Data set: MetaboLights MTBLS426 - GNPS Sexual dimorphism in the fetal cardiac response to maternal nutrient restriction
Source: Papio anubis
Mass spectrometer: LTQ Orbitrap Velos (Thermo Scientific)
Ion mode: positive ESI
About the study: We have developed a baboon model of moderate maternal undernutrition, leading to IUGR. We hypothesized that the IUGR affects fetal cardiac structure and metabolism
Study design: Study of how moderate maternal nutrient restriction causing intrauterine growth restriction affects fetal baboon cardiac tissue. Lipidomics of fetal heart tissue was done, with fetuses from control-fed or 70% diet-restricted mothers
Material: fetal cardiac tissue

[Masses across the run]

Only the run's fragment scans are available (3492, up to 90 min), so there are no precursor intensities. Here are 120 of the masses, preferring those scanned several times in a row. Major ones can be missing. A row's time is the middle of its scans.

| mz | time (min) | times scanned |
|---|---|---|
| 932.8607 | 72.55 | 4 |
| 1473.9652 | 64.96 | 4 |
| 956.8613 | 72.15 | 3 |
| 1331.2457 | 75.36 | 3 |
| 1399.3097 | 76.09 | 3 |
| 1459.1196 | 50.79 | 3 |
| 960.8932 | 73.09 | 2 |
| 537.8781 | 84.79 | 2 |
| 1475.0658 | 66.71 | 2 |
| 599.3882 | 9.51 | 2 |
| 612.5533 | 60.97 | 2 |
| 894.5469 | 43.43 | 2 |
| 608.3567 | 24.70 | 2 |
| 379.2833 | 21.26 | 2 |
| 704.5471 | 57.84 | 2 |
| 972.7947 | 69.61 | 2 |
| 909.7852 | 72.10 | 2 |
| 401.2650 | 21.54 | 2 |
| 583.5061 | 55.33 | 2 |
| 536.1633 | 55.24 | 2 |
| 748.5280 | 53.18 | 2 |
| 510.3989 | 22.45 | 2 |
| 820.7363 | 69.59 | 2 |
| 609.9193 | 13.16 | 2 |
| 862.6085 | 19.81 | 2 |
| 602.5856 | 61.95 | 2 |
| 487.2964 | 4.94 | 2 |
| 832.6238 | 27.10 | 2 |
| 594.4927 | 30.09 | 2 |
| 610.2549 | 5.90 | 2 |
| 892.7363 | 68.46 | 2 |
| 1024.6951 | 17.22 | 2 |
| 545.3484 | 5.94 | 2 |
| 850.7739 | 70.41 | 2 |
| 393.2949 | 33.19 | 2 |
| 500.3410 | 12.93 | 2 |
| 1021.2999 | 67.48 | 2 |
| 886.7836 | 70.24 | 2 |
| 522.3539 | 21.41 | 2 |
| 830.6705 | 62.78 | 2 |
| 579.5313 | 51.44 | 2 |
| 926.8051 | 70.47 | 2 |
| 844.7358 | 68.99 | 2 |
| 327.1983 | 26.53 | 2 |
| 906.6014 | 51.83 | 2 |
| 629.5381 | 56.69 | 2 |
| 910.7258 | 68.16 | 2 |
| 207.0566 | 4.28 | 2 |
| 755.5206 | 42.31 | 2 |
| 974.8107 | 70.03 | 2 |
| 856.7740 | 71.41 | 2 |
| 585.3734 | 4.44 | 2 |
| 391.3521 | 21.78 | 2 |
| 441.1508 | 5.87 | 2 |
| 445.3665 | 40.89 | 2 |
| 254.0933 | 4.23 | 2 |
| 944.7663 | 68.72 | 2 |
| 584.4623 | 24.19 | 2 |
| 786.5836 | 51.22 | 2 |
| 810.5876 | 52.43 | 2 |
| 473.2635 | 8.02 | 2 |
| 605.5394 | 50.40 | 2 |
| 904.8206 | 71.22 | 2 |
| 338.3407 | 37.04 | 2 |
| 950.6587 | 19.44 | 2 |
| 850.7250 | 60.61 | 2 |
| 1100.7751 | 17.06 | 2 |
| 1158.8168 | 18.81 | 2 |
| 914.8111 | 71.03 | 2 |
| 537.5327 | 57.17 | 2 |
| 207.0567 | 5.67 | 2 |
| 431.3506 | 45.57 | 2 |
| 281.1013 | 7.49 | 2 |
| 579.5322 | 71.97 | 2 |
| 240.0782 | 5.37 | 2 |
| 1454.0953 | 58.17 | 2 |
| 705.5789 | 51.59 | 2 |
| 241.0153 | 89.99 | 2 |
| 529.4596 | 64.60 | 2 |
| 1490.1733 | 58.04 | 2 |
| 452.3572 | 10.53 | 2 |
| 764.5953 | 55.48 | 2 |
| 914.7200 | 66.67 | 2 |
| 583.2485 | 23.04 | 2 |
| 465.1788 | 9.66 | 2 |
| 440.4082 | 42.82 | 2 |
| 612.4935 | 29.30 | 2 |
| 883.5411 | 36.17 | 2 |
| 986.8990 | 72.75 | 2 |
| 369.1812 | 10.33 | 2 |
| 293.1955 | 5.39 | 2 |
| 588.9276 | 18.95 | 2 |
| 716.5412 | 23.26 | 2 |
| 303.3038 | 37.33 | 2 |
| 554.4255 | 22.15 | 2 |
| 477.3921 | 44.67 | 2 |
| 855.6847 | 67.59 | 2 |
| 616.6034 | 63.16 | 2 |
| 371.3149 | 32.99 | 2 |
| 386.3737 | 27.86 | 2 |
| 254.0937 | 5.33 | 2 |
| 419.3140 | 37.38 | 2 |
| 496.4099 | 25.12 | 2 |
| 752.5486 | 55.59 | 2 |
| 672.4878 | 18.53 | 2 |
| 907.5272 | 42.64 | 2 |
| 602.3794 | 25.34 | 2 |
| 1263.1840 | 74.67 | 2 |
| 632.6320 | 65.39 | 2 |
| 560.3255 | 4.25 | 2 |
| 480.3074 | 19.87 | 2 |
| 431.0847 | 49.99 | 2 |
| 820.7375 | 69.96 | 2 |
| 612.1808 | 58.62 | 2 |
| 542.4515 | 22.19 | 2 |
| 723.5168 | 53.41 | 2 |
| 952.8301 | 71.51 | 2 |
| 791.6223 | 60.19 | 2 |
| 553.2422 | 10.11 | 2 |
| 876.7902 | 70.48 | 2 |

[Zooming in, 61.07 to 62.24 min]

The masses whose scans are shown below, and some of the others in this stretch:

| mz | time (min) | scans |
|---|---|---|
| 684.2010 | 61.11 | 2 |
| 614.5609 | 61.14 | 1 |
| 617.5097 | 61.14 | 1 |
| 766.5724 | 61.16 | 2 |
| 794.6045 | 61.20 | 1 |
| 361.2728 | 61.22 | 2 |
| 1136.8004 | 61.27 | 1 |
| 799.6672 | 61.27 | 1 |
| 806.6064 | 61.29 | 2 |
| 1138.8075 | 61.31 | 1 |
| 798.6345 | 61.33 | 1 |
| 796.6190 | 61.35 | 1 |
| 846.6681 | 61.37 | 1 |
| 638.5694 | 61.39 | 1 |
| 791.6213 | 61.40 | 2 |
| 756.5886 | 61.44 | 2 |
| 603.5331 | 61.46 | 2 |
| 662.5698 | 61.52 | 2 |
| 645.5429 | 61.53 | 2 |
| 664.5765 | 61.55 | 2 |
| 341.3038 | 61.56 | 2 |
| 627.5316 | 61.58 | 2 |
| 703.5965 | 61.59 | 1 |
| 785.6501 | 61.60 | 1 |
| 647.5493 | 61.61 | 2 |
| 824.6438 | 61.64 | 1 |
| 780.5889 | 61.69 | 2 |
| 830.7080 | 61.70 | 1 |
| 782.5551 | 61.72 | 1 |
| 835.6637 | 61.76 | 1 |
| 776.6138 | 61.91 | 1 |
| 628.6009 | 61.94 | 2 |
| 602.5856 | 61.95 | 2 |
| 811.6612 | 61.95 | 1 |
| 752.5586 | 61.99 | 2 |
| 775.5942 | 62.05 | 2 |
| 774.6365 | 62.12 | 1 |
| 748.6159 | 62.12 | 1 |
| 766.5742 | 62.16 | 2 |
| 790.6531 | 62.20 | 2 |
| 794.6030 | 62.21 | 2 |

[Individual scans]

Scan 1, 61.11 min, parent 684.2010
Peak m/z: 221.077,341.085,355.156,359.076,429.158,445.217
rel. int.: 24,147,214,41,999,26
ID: Likely siloxane background ion. This scan alone may not settle the call.

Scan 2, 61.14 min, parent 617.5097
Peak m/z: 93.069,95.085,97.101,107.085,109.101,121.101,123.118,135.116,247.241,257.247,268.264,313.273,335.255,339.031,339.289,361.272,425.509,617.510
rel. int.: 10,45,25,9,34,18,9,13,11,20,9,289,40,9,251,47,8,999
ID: Ion formula probably C37H70NaO5+.

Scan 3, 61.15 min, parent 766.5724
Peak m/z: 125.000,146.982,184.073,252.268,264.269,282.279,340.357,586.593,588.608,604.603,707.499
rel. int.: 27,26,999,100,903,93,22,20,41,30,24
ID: The ion is C44H81NO7P+. Class: Glycerophospholipids.

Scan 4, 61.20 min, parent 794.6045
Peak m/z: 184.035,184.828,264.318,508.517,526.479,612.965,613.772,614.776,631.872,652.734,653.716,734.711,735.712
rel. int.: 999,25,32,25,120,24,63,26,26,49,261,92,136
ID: Ion formula probably C46H85NO7P+. This scan alone may not settle the call.

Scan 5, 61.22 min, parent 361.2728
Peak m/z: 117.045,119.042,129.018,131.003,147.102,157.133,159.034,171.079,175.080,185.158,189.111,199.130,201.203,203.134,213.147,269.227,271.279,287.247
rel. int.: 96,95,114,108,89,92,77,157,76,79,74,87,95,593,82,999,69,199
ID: The ion is C23H37O3+.

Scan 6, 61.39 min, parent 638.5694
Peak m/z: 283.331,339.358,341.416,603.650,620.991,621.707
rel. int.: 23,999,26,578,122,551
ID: The ion is C39H76NO5+. This scan alone may not settle the call. Some main peaks are unassigned, so the spectrum may be mixed.

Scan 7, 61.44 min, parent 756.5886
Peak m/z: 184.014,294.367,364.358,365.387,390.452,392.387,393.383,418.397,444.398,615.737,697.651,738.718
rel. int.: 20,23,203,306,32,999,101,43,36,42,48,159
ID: The ion is C43H83NO7P+. This scan alone may not settle the call.

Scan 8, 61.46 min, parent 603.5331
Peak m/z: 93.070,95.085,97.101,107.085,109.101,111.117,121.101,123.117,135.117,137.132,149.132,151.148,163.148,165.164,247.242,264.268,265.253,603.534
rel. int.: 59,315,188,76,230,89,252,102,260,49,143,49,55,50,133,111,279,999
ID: Likely formula C39H72O5 ([M+H-H2O]+, ion C39H71O4+). Class: Glycerolipids.

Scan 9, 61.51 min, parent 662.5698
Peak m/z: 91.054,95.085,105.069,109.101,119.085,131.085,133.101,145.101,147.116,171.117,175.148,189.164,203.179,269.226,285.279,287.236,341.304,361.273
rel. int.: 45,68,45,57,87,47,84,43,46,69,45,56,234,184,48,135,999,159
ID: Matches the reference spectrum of DG 18:0_20:4: C41H72O5, ion [M+NH4]+.

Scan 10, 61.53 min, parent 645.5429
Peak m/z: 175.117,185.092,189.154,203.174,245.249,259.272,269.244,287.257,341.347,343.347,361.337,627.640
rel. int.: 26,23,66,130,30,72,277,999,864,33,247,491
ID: Elutes with scan 9, and the two masses fit one molecule, C41H72O5, as [M+NH4]+ there and [M+H]+ here. So this ion is probably C41H73O5+.

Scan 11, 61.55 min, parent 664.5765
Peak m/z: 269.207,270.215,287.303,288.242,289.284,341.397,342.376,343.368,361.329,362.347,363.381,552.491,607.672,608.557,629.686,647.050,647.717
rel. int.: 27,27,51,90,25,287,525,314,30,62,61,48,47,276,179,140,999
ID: The ion is C41H76NO5+. The selected precursor is its M+2 isotope peak.

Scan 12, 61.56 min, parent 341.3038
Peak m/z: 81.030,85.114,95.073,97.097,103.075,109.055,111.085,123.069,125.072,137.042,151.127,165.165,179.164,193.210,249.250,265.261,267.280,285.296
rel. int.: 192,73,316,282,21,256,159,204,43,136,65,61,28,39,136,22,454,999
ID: Ion formula probably C21H41O3+. Some main peaks are unassigned, so the spectrum may be mixed.

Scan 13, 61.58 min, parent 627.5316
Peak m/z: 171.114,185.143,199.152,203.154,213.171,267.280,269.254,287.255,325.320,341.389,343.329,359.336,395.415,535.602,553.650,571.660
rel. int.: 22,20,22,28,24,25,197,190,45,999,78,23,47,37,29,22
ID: The ion is C41H71O4+. This scan alone may not settle the call. Some main peaks are unassigned, so the spectrum may be mixed.

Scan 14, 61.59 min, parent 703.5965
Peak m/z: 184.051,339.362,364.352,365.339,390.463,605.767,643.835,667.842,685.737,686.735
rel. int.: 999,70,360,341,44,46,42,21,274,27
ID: The ion is C43H79N2O5+. This ion alone may not settle the call.

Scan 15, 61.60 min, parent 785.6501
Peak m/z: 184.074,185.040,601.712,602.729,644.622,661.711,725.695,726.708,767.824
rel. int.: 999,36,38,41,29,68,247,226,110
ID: Fragments are those of a sphingomyelin. Mass fits SM 40:2;O2, C45H89N2O6P, as [M+H]+.

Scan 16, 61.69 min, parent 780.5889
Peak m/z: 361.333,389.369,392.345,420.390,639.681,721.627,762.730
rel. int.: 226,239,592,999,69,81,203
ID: The ion is C45H83NO7P+. This scan alone may not settle the call.

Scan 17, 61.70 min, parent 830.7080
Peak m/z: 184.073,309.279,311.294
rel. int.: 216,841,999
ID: Likely formula C47H93N2O6P ([M+NH4]+, ion C47H97N3O6P+).

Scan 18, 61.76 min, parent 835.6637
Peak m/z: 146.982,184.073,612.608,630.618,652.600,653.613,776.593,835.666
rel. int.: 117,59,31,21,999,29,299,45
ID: Comes out with scan 17, and together they fit one molecule, C47H93N2O6P, as [M+NH4]+ there and [M+Na]+ here. So this ion is probably C47H93N2NaO6P+.

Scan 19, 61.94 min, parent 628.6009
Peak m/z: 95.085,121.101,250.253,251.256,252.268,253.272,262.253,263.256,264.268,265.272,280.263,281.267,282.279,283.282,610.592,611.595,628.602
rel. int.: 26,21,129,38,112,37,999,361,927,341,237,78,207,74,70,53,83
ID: Fragments are those of a ceramide. Mass fits Cer 42:3;O2, C42H79NO3, as [M+H-H2O]+.

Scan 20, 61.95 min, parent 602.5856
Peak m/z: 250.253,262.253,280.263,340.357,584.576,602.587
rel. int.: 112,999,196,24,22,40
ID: The ion is C40H76NO2+.

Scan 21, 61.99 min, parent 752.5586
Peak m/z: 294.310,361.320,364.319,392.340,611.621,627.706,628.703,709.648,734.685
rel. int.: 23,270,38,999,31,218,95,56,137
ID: Ion formula probably C43H79NO7P+.

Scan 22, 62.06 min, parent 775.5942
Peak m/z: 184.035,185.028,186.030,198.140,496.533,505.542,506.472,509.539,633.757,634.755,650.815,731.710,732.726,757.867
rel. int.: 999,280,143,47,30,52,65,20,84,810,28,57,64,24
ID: Ion formula probably C42H84N2O8P+.

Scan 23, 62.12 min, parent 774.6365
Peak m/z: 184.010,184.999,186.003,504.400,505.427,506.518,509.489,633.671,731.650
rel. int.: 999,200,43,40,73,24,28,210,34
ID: Ion formula probably C44H89NO7P+. This scan alone may not settle the call. Some main peaks are unassigned, so the spectrum may be mixed.

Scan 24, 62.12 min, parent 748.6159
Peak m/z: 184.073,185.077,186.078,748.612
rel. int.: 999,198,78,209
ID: Lipid: PC O-34:0 (C42H86NO7P, [M+H]+).

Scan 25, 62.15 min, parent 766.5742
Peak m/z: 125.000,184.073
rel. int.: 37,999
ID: The ion is C44H81NO7P+. Class: Glycerophospholipids.

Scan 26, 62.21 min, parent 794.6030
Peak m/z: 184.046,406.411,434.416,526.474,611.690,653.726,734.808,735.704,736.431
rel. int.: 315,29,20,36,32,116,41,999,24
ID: Ion formula probably C46H85NO7P+. Some main peaks are unassigned, so the spectrum may be mixed.

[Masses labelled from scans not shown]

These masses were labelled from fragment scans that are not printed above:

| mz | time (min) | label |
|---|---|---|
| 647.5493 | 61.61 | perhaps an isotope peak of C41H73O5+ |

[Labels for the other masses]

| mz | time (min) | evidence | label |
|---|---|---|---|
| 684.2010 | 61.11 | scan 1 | probably a siloxane background ion |
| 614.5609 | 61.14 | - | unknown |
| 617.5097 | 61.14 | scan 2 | tentatively C37H70NaO5+ |
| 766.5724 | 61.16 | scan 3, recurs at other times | C44H81NO7P+ (perhaps background, or a peak's tail) |
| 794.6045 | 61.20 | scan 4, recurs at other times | tentatively C46H85NO7P+ (perhaps background, or a peak's tail) |
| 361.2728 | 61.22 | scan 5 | probably C23H37O3+ |
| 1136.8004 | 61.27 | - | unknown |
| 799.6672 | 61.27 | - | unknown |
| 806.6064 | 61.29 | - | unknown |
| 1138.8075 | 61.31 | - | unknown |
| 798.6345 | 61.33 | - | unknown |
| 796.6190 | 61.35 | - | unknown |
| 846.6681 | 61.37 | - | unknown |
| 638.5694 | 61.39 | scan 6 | probably C39H76NO5+ (the spectrum may be mixed) |
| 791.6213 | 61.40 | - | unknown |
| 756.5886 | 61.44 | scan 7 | probably C43H83NO7P+ |
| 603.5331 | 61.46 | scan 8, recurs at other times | probably C39H72O5 [M+H-H2O]+ (perhaps background, or a peak's tail) |
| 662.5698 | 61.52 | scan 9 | putatively DG 18:0_20:4, C41H72O5 [M+NH4]+ |
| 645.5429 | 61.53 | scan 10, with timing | probably [M+H]+ of the molecule that gives 662.5698 (putatively DG 18:0_20:4) |
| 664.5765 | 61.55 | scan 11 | perhaps an isotope peak of C41H76NO5+ |
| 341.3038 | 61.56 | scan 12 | tentatively C21H41O3+ (the spectrum may be mixed) |
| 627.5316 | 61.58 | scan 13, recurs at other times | probably C41H71O4+ (the spectrum may be mixed) (perhaps background, or a peak's tail) |
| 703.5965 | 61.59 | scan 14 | probably C43H79N2O5+ |
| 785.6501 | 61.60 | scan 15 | SM 40:2;O2, C45H89N2O6P [M+H]+ |
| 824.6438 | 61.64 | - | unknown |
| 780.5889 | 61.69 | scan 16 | probably C45H83NO7P+ |
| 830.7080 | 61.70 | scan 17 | probably C47H93N2O6P [M+NH4]+ |
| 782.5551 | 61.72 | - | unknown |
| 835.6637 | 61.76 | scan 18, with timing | probably [M+Na]+ of the molecule that gives 830.7080 (C47H93N2O6P) |
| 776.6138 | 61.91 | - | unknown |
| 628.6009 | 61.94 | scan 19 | Cer 42:3;O2, C42H79NO3 [M+H-H2O]+ |
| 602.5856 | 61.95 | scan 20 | C40H76NO2+ |
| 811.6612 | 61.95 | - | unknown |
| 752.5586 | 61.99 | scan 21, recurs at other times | tentatively C43H79NO7P+ (perhaps background, or a peak's tail) |
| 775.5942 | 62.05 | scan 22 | tentatively C42H84N2O8P+ |
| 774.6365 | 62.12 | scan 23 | tentatively C44H89NO7P+ (the spectrum may be mixed) |
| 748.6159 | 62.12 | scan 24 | PC O-34:0, C42H86NO7P [M+H]+ |
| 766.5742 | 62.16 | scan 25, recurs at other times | C44H81NO7P+ (perhaps background, or a peak's tail) |
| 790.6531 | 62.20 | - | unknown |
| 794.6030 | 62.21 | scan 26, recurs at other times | tentatively C46H85NO7P+ (the spectrum may be mixed) (perhaps background, or a peak's tail) |

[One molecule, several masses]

- At 61.52 min, 2 masses probably come from one molecule, putatively DG 18:0_20:4 (C41H72O5): 662.5698 [M+NH4]+ and 645.5429 [M+H]+.
- At 61.70 min, 2 masses probably come from one molecule, C47H93N2O6P: 830.7080 [M+NH4]+ and 835.6637 [M+Na]+.